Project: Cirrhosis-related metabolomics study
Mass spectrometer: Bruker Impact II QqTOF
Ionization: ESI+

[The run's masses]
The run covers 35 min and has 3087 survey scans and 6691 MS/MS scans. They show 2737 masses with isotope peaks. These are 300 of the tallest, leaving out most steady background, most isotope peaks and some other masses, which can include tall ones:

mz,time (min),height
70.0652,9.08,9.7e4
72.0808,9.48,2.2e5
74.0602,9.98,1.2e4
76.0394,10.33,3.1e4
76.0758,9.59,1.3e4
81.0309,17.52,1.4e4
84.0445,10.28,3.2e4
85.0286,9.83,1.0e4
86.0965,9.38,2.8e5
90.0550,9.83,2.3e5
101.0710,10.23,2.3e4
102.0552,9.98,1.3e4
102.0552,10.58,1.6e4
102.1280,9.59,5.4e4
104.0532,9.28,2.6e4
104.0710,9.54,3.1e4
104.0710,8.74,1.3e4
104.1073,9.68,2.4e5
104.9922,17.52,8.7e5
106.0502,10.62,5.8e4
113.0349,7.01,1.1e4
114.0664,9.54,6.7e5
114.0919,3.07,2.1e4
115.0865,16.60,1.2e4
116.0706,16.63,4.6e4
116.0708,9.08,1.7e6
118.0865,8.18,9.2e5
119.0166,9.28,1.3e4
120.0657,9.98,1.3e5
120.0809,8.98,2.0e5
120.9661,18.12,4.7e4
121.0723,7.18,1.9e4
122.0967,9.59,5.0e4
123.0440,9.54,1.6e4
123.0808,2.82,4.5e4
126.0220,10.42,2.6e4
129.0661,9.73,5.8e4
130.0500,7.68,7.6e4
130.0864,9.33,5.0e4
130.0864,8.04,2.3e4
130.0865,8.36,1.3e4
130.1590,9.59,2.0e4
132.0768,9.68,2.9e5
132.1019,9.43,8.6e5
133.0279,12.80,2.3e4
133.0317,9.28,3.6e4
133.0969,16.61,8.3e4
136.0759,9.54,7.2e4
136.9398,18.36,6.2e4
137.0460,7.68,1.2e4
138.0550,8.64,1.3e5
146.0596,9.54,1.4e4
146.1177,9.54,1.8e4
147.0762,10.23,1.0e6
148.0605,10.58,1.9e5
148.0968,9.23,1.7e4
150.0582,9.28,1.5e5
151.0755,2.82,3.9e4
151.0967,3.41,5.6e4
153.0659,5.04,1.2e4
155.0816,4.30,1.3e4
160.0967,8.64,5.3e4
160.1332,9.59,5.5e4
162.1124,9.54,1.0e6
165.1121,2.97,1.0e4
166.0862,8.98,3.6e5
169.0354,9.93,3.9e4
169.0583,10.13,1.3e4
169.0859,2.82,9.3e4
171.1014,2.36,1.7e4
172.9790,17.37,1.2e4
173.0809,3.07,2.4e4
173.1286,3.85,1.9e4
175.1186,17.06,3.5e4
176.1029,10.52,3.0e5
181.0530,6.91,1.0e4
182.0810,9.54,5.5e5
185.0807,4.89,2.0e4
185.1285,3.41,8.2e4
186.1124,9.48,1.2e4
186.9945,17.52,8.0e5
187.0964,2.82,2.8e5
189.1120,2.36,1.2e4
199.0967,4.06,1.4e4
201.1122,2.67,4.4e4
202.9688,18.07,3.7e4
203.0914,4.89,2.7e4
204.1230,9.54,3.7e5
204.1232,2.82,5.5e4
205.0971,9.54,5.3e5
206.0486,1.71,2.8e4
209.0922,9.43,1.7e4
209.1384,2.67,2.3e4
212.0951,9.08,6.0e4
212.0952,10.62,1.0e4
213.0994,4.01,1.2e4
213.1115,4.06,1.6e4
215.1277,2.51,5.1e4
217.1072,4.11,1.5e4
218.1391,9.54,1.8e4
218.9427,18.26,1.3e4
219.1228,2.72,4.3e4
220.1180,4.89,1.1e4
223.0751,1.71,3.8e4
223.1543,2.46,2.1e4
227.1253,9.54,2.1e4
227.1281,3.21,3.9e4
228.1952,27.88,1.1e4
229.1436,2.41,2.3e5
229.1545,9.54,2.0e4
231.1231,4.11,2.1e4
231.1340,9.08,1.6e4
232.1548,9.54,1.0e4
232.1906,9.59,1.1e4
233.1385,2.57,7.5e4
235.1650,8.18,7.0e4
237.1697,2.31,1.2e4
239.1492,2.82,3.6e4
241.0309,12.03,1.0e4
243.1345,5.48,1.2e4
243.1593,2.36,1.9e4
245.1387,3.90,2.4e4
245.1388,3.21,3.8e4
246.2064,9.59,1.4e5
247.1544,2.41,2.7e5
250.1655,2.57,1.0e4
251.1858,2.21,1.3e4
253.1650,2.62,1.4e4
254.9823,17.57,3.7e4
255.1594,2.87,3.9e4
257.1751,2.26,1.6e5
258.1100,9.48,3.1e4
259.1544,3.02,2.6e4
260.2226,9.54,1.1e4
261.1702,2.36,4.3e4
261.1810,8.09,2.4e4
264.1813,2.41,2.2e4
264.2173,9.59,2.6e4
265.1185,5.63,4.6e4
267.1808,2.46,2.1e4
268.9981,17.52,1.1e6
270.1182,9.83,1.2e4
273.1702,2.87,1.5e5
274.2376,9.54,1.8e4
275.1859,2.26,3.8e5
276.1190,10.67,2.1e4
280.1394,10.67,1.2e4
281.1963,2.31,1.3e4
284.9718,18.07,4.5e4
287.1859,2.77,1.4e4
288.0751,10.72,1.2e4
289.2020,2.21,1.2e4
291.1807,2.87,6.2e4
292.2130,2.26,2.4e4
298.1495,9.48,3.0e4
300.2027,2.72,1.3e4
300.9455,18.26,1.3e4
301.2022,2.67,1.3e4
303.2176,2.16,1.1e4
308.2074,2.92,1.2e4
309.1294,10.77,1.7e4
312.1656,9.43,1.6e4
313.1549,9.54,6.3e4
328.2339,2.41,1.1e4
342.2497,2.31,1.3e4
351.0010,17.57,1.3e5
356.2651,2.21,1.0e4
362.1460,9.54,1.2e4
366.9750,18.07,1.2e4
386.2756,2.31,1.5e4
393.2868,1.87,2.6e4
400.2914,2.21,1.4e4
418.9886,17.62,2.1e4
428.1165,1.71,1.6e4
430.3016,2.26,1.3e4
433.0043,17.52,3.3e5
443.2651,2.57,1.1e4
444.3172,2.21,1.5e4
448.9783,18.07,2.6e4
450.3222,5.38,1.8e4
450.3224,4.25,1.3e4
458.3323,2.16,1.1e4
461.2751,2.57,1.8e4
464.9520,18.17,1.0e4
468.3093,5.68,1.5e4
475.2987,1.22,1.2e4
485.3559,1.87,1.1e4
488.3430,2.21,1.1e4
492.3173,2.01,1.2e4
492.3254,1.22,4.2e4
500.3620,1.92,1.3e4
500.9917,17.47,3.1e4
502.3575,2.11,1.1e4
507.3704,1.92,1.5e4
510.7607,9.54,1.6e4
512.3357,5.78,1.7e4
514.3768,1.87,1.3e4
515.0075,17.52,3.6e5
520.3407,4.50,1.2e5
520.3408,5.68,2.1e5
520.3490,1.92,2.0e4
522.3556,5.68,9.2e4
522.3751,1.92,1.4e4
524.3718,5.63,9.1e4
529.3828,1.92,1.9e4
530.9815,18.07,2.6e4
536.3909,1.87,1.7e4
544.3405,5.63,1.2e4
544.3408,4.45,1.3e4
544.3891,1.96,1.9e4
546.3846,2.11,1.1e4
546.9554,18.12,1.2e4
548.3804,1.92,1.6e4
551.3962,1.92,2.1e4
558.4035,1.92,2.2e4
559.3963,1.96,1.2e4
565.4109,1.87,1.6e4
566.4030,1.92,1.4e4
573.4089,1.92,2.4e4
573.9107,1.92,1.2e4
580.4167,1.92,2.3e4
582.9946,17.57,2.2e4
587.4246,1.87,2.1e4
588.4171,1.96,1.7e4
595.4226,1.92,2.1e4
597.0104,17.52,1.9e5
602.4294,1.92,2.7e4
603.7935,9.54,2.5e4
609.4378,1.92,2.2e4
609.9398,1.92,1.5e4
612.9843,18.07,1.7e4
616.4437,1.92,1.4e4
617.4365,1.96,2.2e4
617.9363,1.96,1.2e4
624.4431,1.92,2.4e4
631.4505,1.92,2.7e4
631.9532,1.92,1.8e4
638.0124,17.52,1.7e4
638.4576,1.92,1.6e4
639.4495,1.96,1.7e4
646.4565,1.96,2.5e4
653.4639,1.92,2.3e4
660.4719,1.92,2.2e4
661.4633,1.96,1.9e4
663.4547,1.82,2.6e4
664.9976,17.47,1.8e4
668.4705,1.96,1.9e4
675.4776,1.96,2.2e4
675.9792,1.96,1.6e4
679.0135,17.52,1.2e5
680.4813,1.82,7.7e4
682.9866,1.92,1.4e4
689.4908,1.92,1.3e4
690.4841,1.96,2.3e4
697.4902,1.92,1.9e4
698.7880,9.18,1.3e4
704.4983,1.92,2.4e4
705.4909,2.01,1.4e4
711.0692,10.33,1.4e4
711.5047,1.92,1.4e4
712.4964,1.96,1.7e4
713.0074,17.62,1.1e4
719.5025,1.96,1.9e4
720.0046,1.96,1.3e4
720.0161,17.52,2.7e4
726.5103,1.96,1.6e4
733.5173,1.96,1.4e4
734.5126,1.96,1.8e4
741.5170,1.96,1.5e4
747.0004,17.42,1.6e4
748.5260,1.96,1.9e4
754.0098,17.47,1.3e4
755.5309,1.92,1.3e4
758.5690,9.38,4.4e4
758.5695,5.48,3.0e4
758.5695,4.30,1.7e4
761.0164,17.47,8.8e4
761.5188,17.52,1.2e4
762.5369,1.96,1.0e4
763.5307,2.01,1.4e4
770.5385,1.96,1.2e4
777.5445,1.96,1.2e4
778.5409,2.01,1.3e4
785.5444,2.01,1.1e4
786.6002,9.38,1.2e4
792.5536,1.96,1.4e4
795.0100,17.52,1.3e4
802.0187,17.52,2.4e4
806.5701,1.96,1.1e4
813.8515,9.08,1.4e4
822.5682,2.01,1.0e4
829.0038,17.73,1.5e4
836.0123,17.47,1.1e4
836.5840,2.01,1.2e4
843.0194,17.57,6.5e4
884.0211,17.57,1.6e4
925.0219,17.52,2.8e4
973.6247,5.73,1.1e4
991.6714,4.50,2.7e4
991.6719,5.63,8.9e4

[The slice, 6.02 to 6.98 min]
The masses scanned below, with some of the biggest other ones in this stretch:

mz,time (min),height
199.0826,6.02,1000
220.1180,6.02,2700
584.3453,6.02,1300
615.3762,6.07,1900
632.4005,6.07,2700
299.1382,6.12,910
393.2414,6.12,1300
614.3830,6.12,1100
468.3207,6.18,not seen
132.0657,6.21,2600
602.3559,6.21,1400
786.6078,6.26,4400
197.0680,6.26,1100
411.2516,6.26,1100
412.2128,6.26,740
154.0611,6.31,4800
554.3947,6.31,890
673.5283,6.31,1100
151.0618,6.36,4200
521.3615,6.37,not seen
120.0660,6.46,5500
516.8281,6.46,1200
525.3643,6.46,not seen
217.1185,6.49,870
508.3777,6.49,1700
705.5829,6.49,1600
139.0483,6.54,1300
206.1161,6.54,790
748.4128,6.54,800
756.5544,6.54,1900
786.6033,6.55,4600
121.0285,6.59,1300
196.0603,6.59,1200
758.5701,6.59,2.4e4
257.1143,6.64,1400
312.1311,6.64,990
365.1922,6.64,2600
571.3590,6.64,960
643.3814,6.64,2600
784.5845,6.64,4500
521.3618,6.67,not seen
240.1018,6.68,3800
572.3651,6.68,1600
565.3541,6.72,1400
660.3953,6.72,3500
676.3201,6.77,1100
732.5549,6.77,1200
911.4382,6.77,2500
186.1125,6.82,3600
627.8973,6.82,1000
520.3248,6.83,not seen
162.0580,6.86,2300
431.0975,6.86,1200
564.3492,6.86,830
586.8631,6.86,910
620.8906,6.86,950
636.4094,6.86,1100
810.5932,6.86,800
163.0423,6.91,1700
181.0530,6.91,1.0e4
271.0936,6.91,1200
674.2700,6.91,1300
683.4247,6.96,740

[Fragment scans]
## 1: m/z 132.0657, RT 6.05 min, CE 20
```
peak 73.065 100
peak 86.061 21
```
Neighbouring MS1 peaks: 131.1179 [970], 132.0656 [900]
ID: Ion C5H10NO3+, likely [M+H]+ of C5H9NO3; structure open. Class: Carboxylic acids and derivatives.
Peak assignments:
  m/z 73.065 C4H9O+
  m/z 86.061 C4H8NO+
Candidates for C5H9NO3 [M+H]+, with the chance of each:
  0.18 N-acetylalanine, CC(=O)NC(C)C(=O)O
  0.06 4-hydroxybut-2-enyl carbamate, NC(=O)OCC=CCO
  0.06 4-hydroxyproline, O=C(O)C1CC(O)CN1
  0.70 something else

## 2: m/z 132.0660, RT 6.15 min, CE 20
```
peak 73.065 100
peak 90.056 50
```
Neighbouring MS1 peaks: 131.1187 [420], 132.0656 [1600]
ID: Ion C5H10NO3+, likely [M+H]+ of C5H9NO3; structure open.
Peak assignments:
  m/z 73.065 C4H9O+
  m/z 90.056 C3H8NO2+
Candidates for C5H9NO3 [M+H]+, with the chance of each:
  0.11 N-Acetyl-beta-alanine, CC(=O)NCCC(=O)O
  0.06 2-(1-hydroxyethenylamino)propanoic acid, C=C(O)NC(C)C(=O)O
  0.83 something else

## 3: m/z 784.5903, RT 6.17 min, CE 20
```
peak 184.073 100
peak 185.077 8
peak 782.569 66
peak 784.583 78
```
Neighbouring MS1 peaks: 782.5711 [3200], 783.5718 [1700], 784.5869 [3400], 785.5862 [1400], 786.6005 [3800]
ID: Ion C44H83NO8P+, likely [M+H]+ of C44H82NO8P; structure open. This scan alone may not settle the call.
Peak assignments:
  m/z 184.073 C5H15NO4P+
  m/z 784.583 C44H83NO8P+ precursor

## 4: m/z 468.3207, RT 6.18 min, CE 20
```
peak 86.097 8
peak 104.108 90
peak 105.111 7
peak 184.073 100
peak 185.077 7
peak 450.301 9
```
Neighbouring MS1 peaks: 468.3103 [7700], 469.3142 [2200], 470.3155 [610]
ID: Fragments with one fitting formula: 104.108 C5H14NO+, 86.097 C5H12N+. Possible markers: 104.108 (choline). No confident formula. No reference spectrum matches.

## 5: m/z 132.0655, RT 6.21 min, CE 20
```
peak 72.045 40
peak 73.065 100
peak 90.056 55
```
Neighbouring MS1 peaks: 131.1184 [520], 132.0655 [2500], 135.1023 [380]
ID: Ion C5H10NO3+, likely [M+H]+ of C5H9NO3; structure open. Class: Carboxylic acids and derivatives.
Peak assignments:
  m/z 72.045 C3H6NO+
  m/z 73.065 C4H9O+
  m/z 90.056 C3H8NO2+
Candidates for C5H9NO3 [M+H]+, with the chance of each:
  0.08 N-Acetyl-beta-alanine, CC(=O)NCCC(=O)O
  0.04 N-acetylalanine, CC(=O)NC(C)C(=O)O
  0.88 something else

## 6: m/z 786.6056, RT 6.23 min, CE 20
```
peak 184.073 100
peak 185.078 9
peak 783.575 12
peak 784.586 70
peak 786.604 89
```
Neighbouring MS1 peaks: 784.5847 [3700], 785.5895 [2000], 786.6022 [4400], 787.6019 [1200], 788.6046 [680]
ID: The ion is C44H85NO8P+. Class: Glycerophospholipids. This scan alone may not settle the call.
Peak assignments:
  m/z 184.073 C5H15NO4P+
  m/z 786.604 C44H85NO8P+ precursor

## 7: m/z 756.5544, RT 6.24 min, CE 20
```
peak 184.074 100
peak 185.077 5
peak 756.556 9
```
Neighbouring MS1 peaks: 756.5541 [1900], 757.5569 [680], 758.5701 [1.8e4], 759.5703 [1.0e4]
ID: Ion C42H79NO8P+, likely [M+H]+ of C42H78NO8P; structure open. Class: Glycerophospholipids.
Peak assignments:
  m/z 184.074 C5H15NO4P+
  m/z 756.556 C42H79NO8P+ precursor

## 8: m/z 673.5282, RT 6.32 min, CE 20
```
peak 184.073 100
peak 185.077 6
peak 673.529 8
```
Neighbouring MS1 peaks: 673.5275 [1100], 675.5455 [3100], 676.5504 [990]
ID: Ion C37H74N2O6P+, likely [M+H]+ of C37H73N2O6P; structure open. Class: Sphingolipids.
Peak assignments:
  m/z 184.073 C5H15NO4P+
  m/z 673.529 C37H74N2O6P+ precursor

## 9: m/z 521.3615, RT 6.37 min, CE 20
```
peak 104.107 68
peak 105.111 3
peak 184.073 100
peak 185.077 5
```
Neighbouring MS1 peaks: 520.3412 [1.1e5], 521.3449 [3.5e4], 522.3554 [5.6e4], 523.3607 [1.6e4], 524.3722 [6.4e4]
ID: Fragments with one fitting formula: 104.107 C5H14NO+. Possible markers: 104.107 (choline). Tentative formulas, best first: C26H53N2O6S+, score 0.15. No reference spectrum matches.

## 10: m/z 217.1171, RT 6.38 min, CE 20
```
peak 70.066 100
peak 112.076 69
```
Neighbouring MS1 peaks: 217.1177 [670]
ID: [M+H]+ of C9H16N2O4, probably 2,5-Bis(acetylamino)pentanoic acid, CC(=O)NCCCC(NC(C)=O)C(=O)O. Class: Carboxylic acids and derivatives.
Peak assignments:
  m/z 70.066 C4H8N+
  m/z 112.076 C6H10NO+
Candidates for C9H16N2O4 [M+H]+, with the chance of each:
  0.85 2,5-Bis(acetylamino)pentanoic acid, CC(=O)NCCCC(NC(C)=O)C(=O)O
  0.15 something else

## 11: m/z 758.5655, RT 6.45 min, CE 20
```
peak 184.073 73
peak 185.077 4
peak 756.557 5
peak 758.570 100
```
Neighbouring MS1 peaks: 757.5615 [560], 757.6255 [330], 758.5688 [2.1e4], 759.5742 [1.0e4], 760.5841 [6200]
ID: Likely the lipid PC 34:2 (C42H80NO8P, [M+H]+). This scan alone may not settle the call.
Peak assignments:
  m/z 184.073 C5H15NO4P+
  m/z 758.570 C42H81NO8P+ precursor

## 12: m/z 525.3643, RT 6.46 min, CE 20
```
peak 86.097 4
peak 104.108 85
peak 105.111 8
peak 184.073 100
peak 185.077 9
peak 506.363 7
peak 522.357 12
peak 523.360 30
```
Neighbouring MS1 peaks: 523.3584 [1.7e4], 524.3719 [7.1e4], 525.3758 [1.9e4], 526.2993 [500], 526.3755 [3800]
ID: Ion formula probably C25H54N2O7P+. Class: Glycerophospholipids. This scan alone may not settle the call.
Peak assignments:
  m/z 86.097 C5H12N+
  m/z 104.108 C5H14NO+
  m/z 184.073 C5H15NO4P+

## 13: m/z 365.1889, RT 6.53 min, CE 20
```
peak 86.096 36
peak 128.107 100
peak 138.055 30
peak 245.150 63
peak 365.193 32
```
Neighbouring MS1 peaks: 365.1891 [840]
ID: Ion C15H29N2O8+, likely [M+H]+ of C15H28N2O8; structure open. This scan alone may not settle the call.
Peak assignments:
  m/z 86.096 C5H12N+
  m/z 128.107 C7H14NO+
  m/z 138.055 C7H8NO2+
  m/z 245.150 C11H21N2O4+
  m/z 365.193 C15H29N2O8+ precursor

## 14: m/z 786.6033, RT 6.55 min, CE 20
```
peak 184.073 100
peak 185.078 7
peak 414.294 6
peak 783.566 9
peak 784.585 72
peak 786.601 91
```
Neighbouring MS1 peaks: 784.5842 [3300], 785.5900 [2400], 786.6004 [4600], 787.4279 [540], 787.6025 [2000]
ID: Lipid: PC 36:2 (C44H84NO8P, [M+H]+). Only the total of carbons and double bonds is known.
Peak assignments:
  m/z 184.073 C5H15NO4P+
  m/z 786.601 C44H85NO8P+ precursor

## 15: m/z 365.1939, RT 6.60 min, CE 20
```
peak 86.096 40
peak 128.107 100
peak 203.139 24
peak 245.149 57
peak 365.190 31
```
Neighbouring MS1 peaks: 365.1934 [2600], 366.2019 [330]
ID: Ion C15H29N2O8+, likely [M+H]+ of C15H28N2O8; structure open.
Peak assignments:
  m/z 86.096 C5H12N+
  m/z 128.107 C7H14NO+
  m/z 203.139 C9H19N2O3+
  m/z 245.149 C11H21N2O4+
  m/z 365.190 C15H29N2O8+ precursor

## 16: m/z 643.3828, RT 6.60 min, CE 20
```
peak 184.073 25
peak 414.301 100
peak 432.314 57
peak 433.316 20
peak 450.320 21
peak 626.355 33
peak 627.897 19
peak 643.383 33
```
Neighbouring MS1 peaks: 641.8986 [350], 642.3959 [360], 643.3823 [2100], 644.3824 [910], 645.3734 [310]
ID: Ion C32H55N2O11+, likely [M+NH4]+ of C32H51NO11; structure open. Class: Steroids and steroid derivatives.
Peak assignments:
  m/z 414.301 C26H40NO3+
  m/z 432.314 C26H42NO4+
  m/z 626.355 C32H52NO11+
  m/z 643.383 C32H55N2O11+ precursor
Candidates for C32H51NO11 [M+NH4]+, with the chance of each:
  0.50 Glycochenodeoxycholic acid 3-glucuronide, CC(CCC(=O)NCC(=O)O)C1CCC2C3C(O)CC4CC(OC5OC(C(=O)O)C(O)C(O)C5O)CCC4(C)C3CCC12C
  0.03 CC(CCC(=O)NCC(=O)O)C1CCC2C3CCC4CC(OC5OC(C(=O)O)C(O)C(O)C5O)CCC4(C)C3CC(O)C12C (in silico)
  0.47 something else

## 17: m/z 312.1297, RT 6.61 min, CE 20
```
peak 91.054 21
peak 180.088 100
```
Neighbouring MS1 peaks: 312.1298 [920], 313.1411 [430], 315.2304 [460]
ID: [M+H]+ of C12H17N5O5; a weak lead is N2,N2-Dimethylguanosine, CN(C)c1nc2c(ncn2C2OC(CO)C(O)C2O)c(=O)[nH]1 or something close to it. Class: Purine nucleosides.
Peak assignments:
  m/z 91.054 C7H7+
  m/z 180.088 C7H10N5O+
Candidates for C12H17N5O5 [M+H]+, with the chance of each:
  0.27 N2,N2-Dimethylguanosine, CN(C)c1nc2c(ncn2C2OC(CO)C(O)C2O)c(=O)[nH]1
  0.04 CCNc1nc2c(=O)[nH]cnc2n1C1OC(CO)C(O)C1O
  0.69 something else

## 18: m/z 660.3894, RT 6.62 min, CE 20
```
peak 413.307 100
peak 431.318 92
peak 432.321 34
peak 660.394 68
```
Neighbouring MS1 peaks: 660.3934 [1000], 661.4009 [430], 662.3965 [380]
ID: Ion C33H58NO12+, likely [M+NH4]+ of C33H54O12; structure open.

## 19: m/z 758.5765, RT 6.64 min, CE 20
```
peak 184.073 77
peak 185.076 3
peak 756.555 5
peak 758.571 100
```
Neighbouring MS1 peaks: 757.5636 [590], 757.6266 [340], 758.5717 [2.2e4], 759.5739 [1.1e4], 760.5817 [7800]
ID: Lipid PC 34:2 (C42H80NO8P, [M+H]+); chains and positions are not fixed.
Peak assignments:
  m/z 184.073 C5H15NO4P+
  m/z 758.571 C42H81NO8P+ precursor

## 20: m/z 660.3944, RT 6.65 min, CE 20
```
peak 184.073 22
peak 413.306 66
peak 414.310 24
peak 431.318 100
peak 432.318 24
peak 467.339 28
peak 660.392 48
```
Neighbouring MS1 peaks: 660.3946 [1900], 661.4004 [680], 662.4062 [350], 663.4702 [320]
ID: Ion C33H58NO12+, likely [M+NH4]+ of C33H54O12; structure open. Class: Steroids and steroid derivatives.
Peak assignments:
  m/z 431.318 C27H43O4+
  m/z 467.339 C27H47O6+
  m/z 660.392 C33H58NO12+ precursor

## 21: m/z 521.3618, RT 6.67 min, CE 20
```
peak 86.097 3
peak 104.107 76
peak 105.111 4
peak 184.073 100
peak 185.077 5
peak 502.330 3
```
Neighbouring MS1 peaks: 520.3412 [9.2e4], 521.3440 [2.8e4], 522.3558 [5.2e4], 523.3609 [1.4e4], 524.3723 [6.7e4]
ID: Fragments with one fitting formula: 104.107 C5H14NO+. Possible markers: 104.107 (choline). Tentative formulas, best first: C26H53N2O6S+, score 0.14. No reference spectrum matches.

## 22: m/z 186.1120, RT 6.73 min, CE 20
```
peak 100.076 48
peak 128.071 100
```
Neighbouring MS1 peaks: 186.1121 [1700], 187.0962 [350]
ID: Ion C9H16NO3+, likely [M+H]+ of C9H15NO3; structure open. Class: Carboxylic acids and derivatives.
Peak assignments:
  m/z 100.076 C5H10NO+
  m/z 128.071 C6H10NO2+
Candidates for C9H15NO3 [M+H]+, with the chance of each:
  0.18 CC(=O)CCN1CCCC1C(=O)O (in silico)
  0.82 something else

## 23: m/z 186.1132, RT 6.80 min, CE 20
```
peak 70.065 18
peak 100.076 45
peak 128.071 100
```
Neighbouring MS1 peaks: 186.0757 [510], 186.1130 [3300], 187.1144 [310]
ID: Ion C9H16NO3+, likely [M+H]+ of C9H15NO3; structure open. Class: Carboxylic acids and derivatives.
Peak assignments:
  m/z 70.065 C4H8N+
  m/z 100.076 C5H10NO+
  m/z 128.071 C6H10NO2+
Candidates for C9H15NO3 [M+H]+, with the chance of each:
  0.18 CC(=O)CCN1CCCC1C(=O)O (in silico)
  0.82 something else

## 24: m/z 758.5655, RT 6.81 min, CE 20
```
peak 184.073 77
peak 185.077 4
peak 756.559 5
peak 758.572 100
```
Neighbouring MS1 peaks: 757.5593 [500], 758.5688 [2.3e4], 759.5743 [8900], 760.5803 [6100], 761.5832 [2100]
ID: Likely the lipid PC 34:2 (C42H80NO8P, [M+H]+). This scan alone may not settle the call.
Peak assignments:
  m/z 184.073 C5H15NO4P+
  m/z 758.572 C42H81NO8P+ precursor

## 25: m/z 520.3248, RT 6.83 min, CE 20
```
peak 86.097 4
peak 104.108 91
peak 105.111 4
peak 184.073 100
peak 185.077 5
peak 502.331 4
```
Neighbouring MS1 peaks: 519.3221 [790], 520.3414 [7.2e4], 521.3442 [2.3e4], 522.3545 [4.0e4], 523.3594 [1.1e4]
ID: Fragments with one fitting formula: 104.108 C5H14NO+. Possible markers: 104.108 (choline). Tentative formulas, best first: C27H47NNaO7+, score 0.24. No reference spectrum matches.

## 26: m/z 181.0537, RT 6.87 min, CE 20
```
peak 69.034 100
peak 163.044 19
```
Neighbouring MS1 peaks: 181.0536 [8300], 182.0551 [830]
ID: Ion formula probably C6H13O4S+.
Peak assignments:
  m/z 69.034 C4H5O+

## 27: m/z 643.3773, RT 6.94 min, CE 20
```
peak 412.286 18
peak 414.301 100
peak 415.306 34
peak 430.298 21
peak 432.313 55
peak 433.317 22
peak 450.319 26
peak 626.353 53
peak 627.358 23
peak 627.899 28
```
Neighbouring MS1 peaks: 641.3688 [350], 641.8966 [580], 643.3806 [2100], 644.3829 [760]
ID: Ion C32H55N2O11+, likely [M+NH4]+ of C32H51NO11; structure open. Class: Steroids and steroid derivatives.
Peak assignments:
  m/z 412.286 C23H40O6+•
  m/z 414.301 C26H40NO3+
  m/z 430.298 C26H40NO4+
  m/z 432.313 C26H42NO4+
  m/z 626.353 C32H52NO11+
Candidates for C32H51NO11 [M+NH4]+, with the chance of each:
  0.50 Glycochenodeoxycholic acid 3-glucuronide, CC(CCC(=O)NCC(=O)O)C1CCC2C3C(O)CC4CC(OC5OC(C(=O)O)C(O)C(O)C5O)CCC4(C)C3CCC12C
  0.03 CC(CCC(=O)NCC(=O)O)C1CCC2C3CCC4CC(OC5OC(C(=O)O)C(O)C(O)C5O)CCC4(C)C3CC(O)C12C (in silico)
  0.47 something else

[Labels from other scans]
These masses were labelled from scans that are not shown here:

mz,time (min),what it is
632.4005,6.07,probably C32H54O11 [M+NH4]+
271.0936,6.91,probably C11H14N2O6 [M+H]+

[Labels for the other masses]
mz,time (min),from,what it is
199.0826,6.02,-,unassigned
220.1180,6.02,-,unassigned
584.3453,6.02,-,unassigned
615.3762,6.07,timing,probably [M+H]+ of the molecule that gives 632.4005 (C32H54O11)
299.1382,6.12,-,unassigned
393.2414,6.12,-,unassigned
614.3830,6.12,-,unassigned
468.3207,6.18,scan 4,unassigned
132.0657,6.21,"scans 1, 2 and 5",probably C5H9NO3 [M+H]+
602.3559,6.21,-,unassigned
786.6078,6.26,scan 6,probably C44H85NO8P+
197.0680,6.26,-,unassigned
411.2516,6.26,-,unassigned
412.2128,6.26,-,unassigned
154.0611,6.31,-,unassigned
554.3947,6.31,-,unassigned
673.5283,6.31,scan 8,probably C37H73N2O6P [M+H]+
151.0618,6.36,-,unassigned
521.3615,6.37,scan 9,unassigned
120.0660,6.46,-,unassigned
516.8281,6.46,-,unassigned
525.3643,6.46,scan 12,"tentatively C25H54N2O7P+ (not in the survey scan, so doubtful)"
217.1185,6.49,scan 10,"likely 2,5-Bis(acetylamino)pentanoic acid, C9H16N2O4 [M+H]+"
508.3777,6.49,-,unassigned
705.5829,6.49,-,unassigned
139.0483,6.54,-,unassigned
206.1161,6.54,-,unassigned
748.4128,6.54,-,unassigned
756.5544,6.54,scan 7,probably C42H78NO8P [M+H]+
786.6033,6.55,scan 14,"PC 36:2, C44H84NO8P [M+H]+"
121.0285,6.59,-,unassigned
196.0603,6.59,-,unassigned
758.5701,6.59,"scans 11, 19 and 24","likely PC 34:2, C42H80NO8P [M+H]+"
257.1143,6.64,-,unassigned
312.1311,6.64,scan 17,"tentatively N2,N2-Dimethylguanosine or an isomer, C12H17N5O5 [M+H]+"
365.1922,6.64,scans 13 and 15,probably C15H28N2O8 [M+H]+
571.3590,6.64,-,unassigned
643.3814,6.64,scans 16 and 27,probably C32H51NO11 [M+NH4]+
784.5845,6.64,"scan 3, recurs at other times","probably C44H82NO8P [M+H]+ (perhaps background, or a peak's tail)"
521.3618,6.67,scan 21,unassigned
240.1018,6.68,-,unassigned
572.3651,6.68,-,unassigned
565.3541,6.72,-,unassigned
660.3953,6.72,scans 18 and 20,probably C33H54O12 [M+NH4]+
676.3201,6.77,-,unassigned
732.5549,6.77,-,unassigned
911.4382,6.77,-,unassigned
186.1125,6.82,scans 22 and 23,probably C9H15NO3 [M+H]+
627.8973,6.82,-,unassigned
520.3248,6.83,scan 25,unassigned
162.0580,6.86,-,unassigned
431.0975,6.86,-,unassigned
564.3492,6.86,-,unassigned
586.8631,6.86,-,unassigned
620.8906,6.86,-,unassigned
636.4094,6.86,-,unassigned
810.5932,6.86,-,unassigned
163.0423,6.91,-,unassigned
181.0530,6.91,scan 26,tentatively C6H13O4S+
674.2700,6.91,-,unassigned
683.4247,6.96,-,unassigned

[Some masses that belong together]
- At 6.07 min, 2 masses probably come from one molecule, C32H54O11: 632.4005 [M+NH4]+ and 615.3762 [M+H]+.